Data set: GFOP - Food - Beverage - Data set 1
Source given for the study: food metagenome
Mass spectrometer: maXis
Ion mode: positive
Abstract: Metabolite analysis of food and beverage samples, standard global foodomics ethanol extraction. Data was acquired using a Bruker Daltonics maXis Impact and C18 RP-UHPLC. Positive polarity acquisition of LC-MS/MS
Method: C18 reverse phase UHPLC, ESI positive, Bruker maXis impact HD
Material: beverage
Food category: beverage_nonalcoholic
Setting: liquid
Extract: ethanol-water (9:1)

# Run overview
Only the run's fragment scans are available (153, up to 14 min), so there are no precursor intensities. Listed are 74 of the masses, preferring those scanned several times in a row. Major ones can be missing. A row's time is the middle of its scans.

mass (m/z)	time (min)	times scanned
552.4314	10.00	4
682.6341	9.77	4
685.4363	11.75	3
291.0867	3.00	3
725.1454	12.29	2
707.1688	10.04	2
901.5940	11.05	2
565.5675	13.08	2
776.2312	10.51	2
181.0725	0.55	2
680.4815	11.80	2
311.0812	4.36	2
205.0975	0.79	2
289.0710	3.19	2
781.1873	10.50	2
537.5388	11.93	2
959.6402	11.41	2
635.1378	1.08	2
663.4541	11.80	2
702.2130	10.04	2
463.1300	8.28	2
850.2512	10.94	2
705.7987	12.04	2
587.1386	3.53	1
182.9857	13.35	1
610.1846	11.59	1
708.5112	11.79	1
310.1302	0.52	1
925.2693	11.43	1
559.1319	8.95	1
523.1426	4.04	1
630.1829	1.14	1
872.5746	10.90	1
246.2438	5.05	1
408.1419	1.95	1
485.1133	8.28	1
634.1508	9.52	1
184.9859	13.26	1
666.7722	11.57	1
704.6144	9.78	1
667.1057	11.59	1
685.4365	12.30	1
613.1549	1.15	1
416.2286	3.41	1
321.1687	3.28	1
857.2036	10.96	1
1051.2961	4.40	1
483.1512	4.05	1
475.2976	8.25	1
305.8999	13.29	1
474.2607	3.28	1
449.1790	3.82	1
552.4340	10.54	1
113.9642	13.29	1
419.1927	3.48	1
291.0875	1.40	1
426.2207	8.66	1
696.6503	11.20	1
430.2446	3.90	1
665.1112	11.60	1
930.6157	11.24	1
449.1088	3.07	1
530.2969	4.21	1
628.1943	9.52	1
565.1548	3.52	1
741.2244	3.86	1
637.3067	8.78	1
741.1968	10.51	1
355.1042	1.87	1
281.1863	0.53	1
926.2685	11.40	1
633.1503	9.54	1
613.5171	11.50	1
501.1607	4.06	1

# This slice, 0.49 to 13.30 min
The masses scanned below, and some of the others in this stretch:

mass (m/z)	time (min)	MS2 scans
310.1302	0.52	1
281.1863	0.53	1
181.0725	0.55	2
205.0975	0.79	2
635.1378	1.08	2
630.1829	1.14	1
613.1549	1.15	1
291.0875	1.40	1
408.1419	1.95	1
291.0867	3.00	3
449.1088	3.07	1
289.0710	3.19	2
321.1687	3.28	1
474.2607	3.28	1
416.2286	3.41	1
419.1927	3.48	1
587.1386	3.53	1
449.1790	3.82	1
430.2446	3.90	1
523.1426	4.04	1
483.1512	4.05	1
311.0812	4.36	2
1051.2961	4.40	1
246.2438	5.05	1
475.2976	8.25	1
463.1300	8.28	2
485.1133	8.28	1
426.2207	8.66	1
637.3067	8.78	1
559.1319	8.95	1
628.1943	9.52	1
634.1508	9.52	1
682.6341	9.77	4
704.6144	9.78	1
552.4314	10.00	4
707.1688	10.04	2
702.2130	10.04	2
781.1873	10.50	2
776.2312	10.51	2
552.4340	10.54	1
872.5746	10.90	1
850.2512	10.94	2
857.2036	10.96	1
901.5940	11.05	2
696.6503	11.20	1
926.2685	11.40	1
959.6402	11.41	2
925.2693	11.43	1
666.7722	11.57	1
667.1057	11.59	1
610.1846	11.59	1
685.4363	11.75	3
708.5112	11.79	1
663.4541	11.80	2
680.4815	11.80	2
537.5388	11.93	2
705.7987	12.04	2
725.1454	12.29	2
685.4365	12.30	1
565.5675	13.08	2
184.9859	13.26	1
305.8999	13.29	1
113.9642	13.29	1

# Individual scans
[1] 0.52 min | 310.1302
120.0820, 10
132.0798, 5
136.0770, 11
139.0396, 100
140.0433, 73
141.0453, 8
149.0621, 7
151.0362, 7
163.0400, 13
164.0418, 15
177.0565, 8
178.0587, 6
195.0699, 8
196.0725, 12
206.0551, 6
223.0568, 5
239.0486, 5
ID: C15H20NO6+; most likely C15H19NO6 as [M+H]+. No structure assigned. Class: Carboxylic acids and derivatives. This scan alone may not settle the call.
Assigned peaks:
- 163.0400 C9H7O3+ (C6H13NO3 lost)
- 139.0396 C7H7O3+ (C8H13NO3 lost)
- 136.0770 C8H10NO+ (C7H10O5 lost)
- 120.0820 C8H10N+ (C7H10O6 lost)
Possible structures for C15H19NO6 [M+H]+ (probability):
- CC(CCC(=O)NC(Cc1ccc(O)cc1)C(=O)O)C(=O)O (in silico) (0.06)
- O=C(O)CCCCC(=O)NC(Cc1ccc(O)cc1)C(=O)O (in silico) (0.06)
- other (0.88)

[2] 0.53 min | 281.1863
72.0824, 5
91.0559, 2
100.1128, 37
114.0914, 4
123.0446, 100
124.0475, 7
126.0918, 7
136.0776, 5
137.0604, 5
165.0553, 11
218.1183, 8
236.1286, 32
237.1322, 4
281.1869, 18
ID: C15H25N2O3+; most likely C15H24N2O3 as [M+H]+. No structure assigned. Class: Phenols.
Assigned peaks:
- 281.1869 C15H25N2O3+ (precursor)
- 236.1286 C13H18NO3+ (C2H7N lost)
- 218.1183 C13H16NO2+
- 165.0553 C9H9O3+ (C6H16N2 lost)
- 137.0604 C8H9O2+ (C7H16N2O lost)
- 126.0918 C7H12NO+ (C8H13NO2 lost)
- 123.0446 C7H7O2+ (C8H18N2O lost)
- 100.1128 C6H14N+ (C9H11NO3 lost)

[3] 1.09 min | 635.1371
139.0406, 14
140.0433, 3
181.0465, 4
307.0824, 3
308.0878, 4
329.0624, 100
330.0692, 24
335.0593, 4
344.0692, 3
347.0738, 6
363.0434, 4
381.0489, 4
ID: The ion is C30H28NaO14+. Class: Flavonoids.
Assigned peaks:
- 347.0738 C15H16NaO8+

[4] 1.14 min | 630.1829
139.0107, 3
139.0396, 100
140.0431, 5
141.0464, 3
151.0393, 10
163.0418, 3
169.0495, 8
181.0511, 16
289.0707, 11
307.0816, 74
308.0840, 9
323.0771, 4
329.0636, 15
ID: The ion is C30H32NO14+. Class: Flavonoids.
Assigned peaks:
- 323.0771 C15H15O8+
- 307.0816 C15H15O7+
- 289.0707 C15H13O6+
- 181.0511 C9H9O4+
- 169.0495 C8H9O4+
- 151.0393 C8H7O3+
- 139.0396 C7H7O3+

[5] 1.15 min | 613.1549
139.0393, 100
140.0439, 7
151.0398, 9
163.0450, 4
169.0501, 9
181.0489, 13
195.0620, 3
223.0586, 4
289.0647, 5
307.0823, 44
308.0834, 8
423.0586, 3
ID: The ion is C30H29O14+. Class: Flavonoids.
Assigned peaks:
- 307.0823 C15H15O7+
- 169.0501 C8H9O4+
- 151.0398 C8H7O3+
- 139.0393 C7H7O3+

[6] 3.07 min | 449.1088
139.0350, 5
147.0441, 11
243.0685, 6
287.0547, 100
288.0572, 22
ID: The ion is C21H21O11+. Class: Flavonoids.
Assigned peaks:
- 287.0547 C15H11O6+ (C6H10O5 lost)
- 147.0441 C9H7O2+
Possible structures for C21H20O11 [M+H]+ (probability):
- Cyanidin 3-Galactoside, [O-]c1cc(-c2[o+]c3cc(O)cc(O)c3cc2OC2OC(CO)C(O)C(O)C2O)ccc1O (0.27)
- Luteolin-7-glucoside, O=c1cc(-c2ccc(O)c(O)c2)oc2cc(OC3OC(CO)C(O)C(O)C3O)cc(O)c12 (0.07)
- O=c1cc(-c2ccc(O)c(O)c2)oc2cc(O)cc(OC3OC(CO)C(O)C(O)C3O)c12 (0.05)
- Kaempferol-3-O-glucoside, O=c1c(OC2OC(CO)C(O)C(O)C2O)c(-c2ccc(O)cc2)oc2cc(O)cc(O)c12 (0.05)
- O=c1cc(-c2ccc(O)c(O)c2)c2c(OC3OC(CO)C(O)C(O)C3O)cc(O)cc2o1 (0.04)
- other (0.52)

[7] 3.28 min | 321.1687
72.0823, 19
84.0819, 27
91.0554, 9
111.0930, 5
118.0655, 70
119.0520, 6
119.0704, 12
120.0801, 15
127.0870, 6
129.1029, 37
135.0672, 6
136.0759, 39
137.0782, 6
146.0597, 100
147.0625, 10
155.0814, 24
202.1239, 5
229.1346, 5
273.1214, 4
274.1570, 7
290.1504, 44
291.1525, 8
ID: By mass alone: 129.1029 C6H13N2O+, 127.0870 C6H11N2O+, 118.0655 C8H8N+.

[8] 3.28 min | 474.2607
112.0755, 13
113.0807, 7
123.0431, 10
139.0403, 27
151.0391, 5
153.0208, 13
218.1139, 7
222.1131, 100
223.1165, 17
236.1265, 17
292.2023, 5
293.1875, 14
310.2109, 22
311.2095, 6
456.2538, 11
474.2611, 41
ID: [M+H]+ of C25H35N3O6; best candidate, uncertain: Di-dihydrocaffeoyl spermidine, O=C(CCc1ccc(O)c(O)c1)NCCCCNCCCNC(=O)CCc1ccc(O)c(O)c1. Class: Phenols.
Assigned peaks:
- 474.2611 C25H36N3O6+ (precursor)
- 293.1875 C16H25N2O3+ (C9H11NO3 lost)
- 292.2023 C16H26N3O2+ (C9H10O4 lost)
- 222.1131 C12H16NO3+
- 218.1139 C8H16N3O4+
- 151.0391 C8H7O3+
- 139.0403 C7H7O3+
- 112.0755 C6H10NO+
Possible structures for C25H35N3O6 [M+H]+ (probability):
- Di-dihydrocaffeoyl spermidine, O=C(CCc1ccc(O)c(O)c1)NCCCCNCCCNC(=O)CCc1ccc(O)c(O)c1 (0.55)
- NCCCNCCCCN(C(=O)CCc1ccc(O)c(O)c1)C(=O)CCc1ccc(O)c(O)c1 (0.11)
- NCCCCN(CCCNC(=O)CCc1ccc(O)c(O)c1)C(=O)CCc1ccc(O)c(O)c1 (0.07)
- COc1cc(CC(=O)NCCCCNCCCNC(=O)Cc2ccc(O)c(OC)c2)ccc1O (0.05)
- NCCCN(CCCCNC(=O)CCc1ccc(O)c(O)c1)C(=O)CCc1ccc(O)c(O)c1 (0.03)
- other (0.19)

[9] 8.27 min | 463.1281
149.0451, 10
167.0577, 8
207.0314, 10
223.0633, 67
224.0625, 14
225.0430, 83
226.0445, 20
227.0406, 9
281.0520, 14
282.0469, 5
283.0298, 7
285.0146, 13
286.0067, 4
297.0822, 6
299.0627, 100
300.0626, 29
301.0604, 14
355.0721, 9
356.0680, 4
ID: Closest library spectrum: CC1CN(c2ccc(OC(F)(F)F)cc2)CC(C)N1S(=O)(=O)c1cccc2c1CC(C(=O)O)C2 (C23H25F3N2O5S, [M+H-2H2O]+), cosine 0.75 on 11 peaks; too weak to name it.

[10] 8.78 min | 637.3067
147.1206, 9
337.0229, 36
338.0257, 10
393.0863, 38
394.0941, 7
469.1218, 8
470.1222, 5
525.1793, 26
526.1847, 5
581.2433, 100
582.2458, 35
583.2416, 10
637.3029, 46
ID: Best ion formula, uncertain: C33H51O8P2+.
Assigned peaks:
- 637.3029 C33H51O8P2+ (precursor)
- 581.2433 C29H43O8P2+ (C4H8 lost)
- 525.1793 C25H35O8P2+ (C8H16 lost)
- 393.0863 C15H23O8P2+
Possible structures for C33H50O8P2 [M+H]+ (probability):
- CC(C)(C)c1ccc(OP2(=O)OCC3(CO2)COP(=O)(Oc2ccc(C(C)(C)C)cc2C(C)(C)C)OC3)c(C(C)(C)C)c1 (0.47)
- other (0.53)

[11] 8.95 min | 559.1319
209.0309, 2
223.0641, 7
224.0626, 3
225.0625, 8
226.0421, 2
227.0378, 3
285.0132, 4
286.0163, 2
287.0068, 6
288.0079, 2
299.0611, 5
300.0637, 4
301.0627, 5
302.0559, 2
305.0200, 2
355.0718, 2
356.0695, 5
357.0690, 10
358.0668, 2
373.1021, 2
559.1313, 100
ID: Reads as siloxane background ion. This scan alone may not settle the call.

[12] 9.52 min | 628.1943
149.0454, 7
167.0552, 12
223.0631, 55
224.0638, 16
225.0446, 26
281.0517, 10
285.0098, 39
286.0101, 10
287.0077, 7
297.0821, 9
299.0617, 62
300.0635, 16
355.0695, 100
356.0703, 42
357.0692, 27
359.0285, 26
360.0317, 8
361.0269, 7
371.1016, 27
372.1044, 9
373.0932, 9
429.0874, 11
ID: Reads as siloxane background ion.

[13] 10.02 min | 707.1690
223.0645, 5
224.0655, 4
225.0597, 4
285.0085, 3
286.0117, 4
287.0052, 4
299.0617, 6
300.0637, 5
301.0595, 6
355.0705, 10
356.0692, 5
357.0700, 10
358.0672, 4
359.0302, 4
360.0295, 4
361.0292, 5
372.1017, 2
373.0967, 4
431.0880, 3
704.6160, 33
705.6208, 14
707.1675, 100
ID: Reads as siloxane background ion. This scan alone may not settle the call.

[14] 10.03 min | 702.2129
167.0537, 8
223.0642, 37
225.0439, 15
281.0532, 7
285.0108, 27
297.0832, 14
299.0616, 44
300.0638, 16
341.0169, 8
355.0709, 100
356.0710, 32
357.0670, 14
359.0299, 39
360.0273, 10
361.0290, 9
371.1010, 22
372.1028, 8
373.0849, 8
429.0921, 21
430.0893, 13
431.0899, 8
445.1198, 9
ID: Reads as siloxane background ion.

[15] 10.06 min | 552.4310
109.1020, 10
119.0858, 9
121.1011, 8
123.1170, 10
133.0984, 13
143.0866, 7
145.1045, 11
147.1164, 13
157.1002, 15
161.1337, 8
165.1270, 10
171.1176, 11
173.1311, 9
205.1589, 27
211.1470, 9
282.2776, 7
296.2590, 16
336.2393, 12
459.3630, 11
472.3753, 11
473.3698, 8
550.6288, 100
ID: By mass alone: 171.1176 C13H15+, 161.1337 C12H17+, 143.0866 C11H11+, 123.1170 C9H15+, 121.1011 C9H13+, 119.0858 C9H11+, 109.1020 C8H13+.

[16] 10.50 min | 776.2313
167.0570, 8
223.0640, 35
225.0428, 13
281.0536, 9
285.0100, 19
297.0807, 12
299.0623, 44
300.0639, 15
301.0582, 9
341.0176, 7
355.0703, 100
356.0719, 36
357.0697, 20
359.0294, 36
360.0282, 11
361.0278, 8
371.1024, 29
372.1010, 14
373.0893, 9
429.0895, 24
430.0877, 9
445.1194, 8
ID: Reads as siloxane background ion.

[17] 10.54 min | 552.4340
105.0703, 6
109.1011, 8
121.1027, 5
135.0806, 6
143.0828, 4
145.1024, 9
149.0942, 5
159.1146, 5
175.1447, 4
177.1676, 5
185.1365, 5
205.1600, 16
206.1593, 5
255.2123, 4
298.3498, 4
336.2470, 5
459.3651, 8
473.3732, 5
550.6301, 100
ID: By mass alone: 145.1024 C11H13+, 109.1011 C8H13+, 105.0703 C8H9+.

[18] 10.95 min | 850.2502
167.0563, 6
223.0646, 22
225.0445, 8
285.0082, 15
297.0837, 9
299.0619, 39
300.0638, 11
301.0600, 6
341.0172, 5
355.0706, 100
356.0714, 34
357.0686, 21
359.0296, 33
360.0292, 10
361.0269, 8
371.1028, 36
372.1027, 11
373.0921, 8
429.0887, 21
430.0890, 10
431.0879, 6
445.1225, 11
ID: Reads as siloxane background ion.

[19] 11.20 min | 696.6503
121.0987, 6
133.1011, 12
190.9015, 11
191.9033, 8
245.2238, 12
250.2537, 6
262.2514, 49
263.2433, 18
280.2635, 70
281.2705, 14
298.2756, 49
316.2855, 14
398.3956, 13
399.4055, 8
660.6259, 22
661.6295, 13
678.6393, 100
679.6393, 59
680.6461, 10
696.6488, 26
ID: C43H86NO5+; most likely C43H85NO5 as [M+H]+. No structure assigned. Class: Sphingolipids. This scan alone may not settle the call.
Assigned peaks:
- 696.6488 C43H86NO5+ (precursor)
- 678.6393 C43H84NO4+ (H2O lost)
- 316.2855 C18H38NO3+
- 298.2756 C18H36NO2+
- 280.2635 C18H34NO+
- 250.2537 C17H32N+
- 133.1011 C10H13+

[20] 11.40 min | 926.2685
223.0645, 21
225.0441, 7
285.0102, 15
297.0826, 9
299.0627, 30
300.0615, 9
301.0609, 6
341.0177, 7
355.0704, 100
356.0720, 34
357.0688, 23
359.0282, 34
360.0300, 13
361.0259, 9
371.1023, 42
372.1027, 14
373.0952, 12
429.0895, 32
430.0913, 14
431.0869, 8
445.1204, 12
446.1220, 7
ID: Reads as siloxane background ion.

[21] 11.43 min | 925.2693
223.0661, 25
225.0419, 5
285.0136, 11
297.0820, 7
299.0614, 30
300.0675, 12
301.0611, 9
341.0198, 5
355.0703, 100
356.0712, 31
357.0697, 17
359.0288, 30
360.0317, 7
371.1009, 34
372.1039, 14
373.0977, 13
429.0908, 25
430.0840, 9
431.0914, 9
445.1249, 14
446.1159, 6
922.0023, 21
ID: Reads as siloxane background ion.

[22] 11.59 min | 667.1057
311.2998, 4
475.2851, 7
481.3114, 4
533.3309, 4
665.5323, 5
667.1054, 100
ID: Reads as inorganic or metal-containing ion. This scan alone may not settle the call.

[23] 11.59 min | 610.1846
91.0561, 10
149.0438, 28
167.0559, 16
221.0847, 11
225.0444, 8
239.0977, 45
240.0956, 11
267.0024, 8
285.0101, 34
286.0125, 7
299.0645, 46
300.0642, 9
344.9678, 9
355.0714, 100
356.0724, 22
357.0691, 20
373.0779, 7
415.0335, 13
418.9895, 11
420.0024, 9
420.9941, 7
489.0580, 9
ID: Reads as siloxane background ion.

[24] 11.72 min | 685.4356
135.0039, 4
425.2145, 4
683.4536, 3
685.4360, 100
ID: Best ion formula, uncertain: C42H63NaO4P+. Another ion of the same compound would help confirm this.

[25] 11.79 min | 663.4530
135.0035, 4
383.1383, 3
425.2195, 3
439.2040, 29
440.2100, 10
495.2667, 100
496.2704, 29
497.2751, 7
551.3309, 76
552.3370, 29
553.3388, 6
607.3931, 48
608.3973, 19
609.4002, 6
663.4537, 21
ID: Level 2: Tris(2,4-di-tert-butylphenyl)phosphate | C42H63O4P | [M+H]+ | CC(C)(C)c1ccc(OP(=O)(Oc2ccc(C(C)(C)C)cc2C(C)(C)C)Oc2ccc(C(C)(C)C)cc2C(C)(C)C)c(C(C)(C)C)c1. Belongs to Organic acids and derivatives > Organic phosphoric acids and derivatives.
Assigned peaks:
- 663.4537 C42H64O4P+ (precursor)
- 607.3931 C38H56O4P+ (C4H8 lost)
- 551.3309 C34H48O4P+ (C8H16 lost)
- 495.2667 C30H40O4P+ (C12H24 lost)
- 439.2040 C26H32O4P+

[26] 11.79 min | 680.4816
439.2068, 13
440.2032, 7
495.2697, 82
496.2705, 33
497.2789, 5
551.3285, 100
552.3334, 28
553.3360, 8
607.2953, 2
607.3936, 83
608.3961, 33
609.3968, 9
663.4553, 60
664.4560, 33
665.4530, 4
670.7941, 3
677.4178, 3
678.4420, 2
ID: Appears at about the same time as scan 25, and together they fit one molecule, C42H63O4P, as [M+H]+ there and [M+NH4]+ here. Likely Tris(2,4-di-tert-butylphenyl)phosphate, CC(C)(C)c1ccc(OP(=O)(Oc2ccc(C(C)(C)C)cc2C(C)(C)C)Oc2ccc(C(C)(C)C)cc2C(C)(C)C)c(C(C)(C)C)c1 (C42H63O4P, [M+NH4]+). Class: Organic phosphoric acids and derivatives.
Assigned peaks:
- 663.4553 C42H64O4P+ (NH3 lost)
- 607.3936 C38H56O4P+ (C4H11N lost)
- 551.3285 C34H48O4P+ (C8H19N lost)
- 495.2697 C30H40O4P+ (C12H27N lost)
- 439.2068 C26H32O4P+
Possible structures for C42H63O4P [M+NH4]+ (probability):
- Tris(2,4-di-tert-butylphenyl)phosphate, CC(C)(C)c1ccc(OP(=O)(Oc2ccc(C(C)(C)C)cc2C(C)(C)C)Oc2ccc(C(C)(C)C)cc2C(C)(C)C)c(C(C)(C)C)c1 (0.80)
- other (0.20)

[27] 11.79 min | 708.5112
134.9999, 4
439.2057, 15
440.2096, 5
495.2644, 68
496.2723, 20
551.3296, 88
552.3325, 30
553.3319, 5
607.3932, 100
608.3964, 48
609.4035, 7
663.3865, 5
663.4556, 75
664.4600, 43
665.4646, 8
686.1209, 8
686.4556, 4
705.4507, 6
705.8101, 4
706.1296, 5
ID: Precursor loses C2H7N to 663.4556. Formula candidates: C46H66N3O3+, score 0.11.

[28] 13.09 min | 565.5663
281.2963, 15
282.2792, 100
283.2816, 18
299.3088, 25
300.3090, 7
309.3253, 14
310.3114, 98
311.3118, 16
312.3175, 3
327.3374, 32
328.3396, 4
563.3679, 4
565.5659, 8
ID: [M+H]+ of C36H72N2O2; a weak lead is N-[2-(hexadecanoylamino)ethyl]octadecanamide, CCCCCCCCCCCCCCCCCC(=O)NCCNC(=O)CCCCCCCCCCCCCCC or something close to it. Class: Fatty Acyls.
Assigned peaks:
- 565.5659 C36H73N2O2+ (precursor)
- 327.3374 C20H43N2O+
- 310.3114 C20H40NO+
- 282.2792 C18H36NO+
- 281.2963 C18H37N2+

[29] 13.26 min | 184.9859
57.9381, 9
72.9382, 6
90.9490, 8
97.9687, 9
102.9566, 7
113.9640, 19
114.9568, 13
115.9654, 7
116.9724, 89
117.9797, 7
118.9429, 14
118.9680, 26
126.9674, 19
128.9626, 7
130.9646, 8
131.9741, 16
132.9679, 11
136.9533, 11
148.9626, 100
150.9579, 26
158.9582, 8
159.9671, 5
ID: Reads as inorganic or metal-containing ion.

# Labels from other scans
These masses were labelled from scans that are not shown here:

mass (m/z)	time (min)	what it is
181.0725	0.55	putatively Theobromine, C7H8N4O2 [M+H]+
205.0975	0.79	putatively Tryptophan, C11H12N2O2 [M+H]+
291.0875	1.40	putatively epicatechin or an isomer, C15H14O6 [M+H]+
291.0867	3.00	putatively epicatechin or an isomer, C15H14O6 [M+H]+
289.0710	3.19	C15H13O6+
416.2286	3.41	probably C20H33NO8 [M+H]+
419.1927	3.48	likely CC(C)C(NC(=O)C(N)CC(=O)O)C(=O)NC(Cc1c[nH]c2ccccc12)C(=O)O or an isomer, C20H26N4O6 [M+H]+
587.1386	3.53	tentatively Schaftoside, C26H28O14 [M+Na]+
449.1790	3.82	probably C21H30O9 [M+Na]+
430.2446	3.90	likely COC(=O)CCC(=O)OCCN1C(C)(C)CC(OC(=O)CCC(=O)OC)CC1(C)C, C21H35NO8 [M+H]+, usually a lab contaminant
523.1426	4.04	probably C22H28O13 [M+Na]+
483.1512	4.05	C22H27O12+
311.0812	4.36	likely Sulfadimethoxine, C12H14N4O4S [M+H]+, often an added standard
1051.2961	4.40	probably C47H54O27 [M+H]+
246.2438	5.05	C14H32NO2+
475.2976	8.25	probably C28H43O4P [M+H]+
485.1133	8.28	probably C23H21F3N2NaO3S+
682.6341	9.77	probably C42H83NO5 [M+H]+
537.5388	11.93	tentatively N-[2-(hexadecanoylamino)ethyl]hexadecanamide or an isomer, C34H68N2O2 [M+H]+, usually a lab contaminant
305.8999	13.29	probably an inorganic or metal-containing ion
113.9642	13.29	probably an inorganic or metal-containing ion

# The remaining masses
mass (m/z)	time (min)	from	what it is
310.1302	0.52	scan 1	probably C15H19NO6 [M+H]+
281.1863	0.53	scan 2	probably C15H24N2O3 [M+H]+
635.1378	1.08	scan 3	C30H28NaO14+
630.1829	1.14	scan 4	C30H32NO14+
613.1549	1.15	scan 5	C30H29O14+
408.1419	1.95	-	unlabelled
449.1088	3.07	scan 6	C21H21O11+
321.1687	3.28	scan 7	unlabelled
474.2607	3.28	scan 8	tentatively Di-dihydrocaffeoyl spermidine, C25H35N3O6 [M+H]+
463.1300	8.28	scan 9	unlabelled
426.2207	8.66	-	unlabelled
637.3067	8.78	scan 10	tentatively C33H51O8P2+
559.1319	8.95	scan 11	probably a siloxane background ion
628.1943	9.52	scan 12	probably a siloxane background ion
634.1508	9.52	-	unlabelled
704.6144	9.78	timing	probably [M+Na]+ of the molecule that gives 682.6341 (C42H83NO5)
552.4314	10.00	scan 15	unlabelled
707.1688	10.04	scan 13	probably a siloxane background ion
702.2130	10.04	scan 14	probably a siloxane background ion
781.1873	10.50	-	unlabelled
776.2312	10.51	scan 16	probably a siloxane background ion
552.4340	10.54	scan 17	unlabelled
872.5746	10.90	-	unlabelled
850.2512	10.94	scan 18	probably a siloxane background ion
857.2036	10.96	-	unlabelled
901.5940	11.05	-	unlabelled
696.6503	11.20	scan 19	probably C43H85NO5 [M+H]+
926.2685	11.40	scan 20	probably a siloxane background ion
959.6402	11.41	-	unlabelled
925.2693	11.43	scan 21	probably a siloxane background ion
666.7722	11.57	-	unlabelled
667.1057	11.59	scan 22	probably an inorganic or metal-containing ion
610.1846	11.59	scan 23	probably a siloxane background ion
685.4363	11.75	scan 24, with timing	probably [M+Na]+ of the molecule that gives 663.4541 (putatively Tris(2,4-di-tert-butylphenyl)phosphate), usually a lab contaminant
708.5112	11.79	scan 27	unlabelled
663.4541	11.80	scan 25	putatively Tris(2,4-di-tert-butylphenyl)phosphate, C42H63O4P [M+H]+, usually a lab contaminant
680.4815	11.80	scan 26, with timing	probably [M+NH4]+ of the molecule that gives 663.4541 (putatively Tris(2,4-di-tert-butylphenyl)phosphate), usually a lab contaminant
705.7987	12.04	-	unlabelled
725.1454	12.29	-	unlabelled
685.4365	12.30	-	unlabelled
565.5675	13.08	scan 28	tentatively N-[2-(hexadecanoylamino)ethyl]octadecanamide or an isomer, C36H72N2O2 [M+H]+, usually a lab contaminant
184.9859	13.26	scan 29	probably an inorganic or metal-containing ion

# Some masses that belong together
- At 9.77 min, 2 masses probably come from one molecule, C42H83NO5: 682.6341 [M+H]+ and 704.6144 [M+Na]+.
- At 11.80 min, 3 masses probably come from one molecule, putatively Tris(2,4-di-tert-butylphenyl)phosphate (C42H63O4P), usually a lab contaminant: 663.4541 [M+H]+, 685.4363 [M+Na]+ and 680.4815 [M+NH4]+.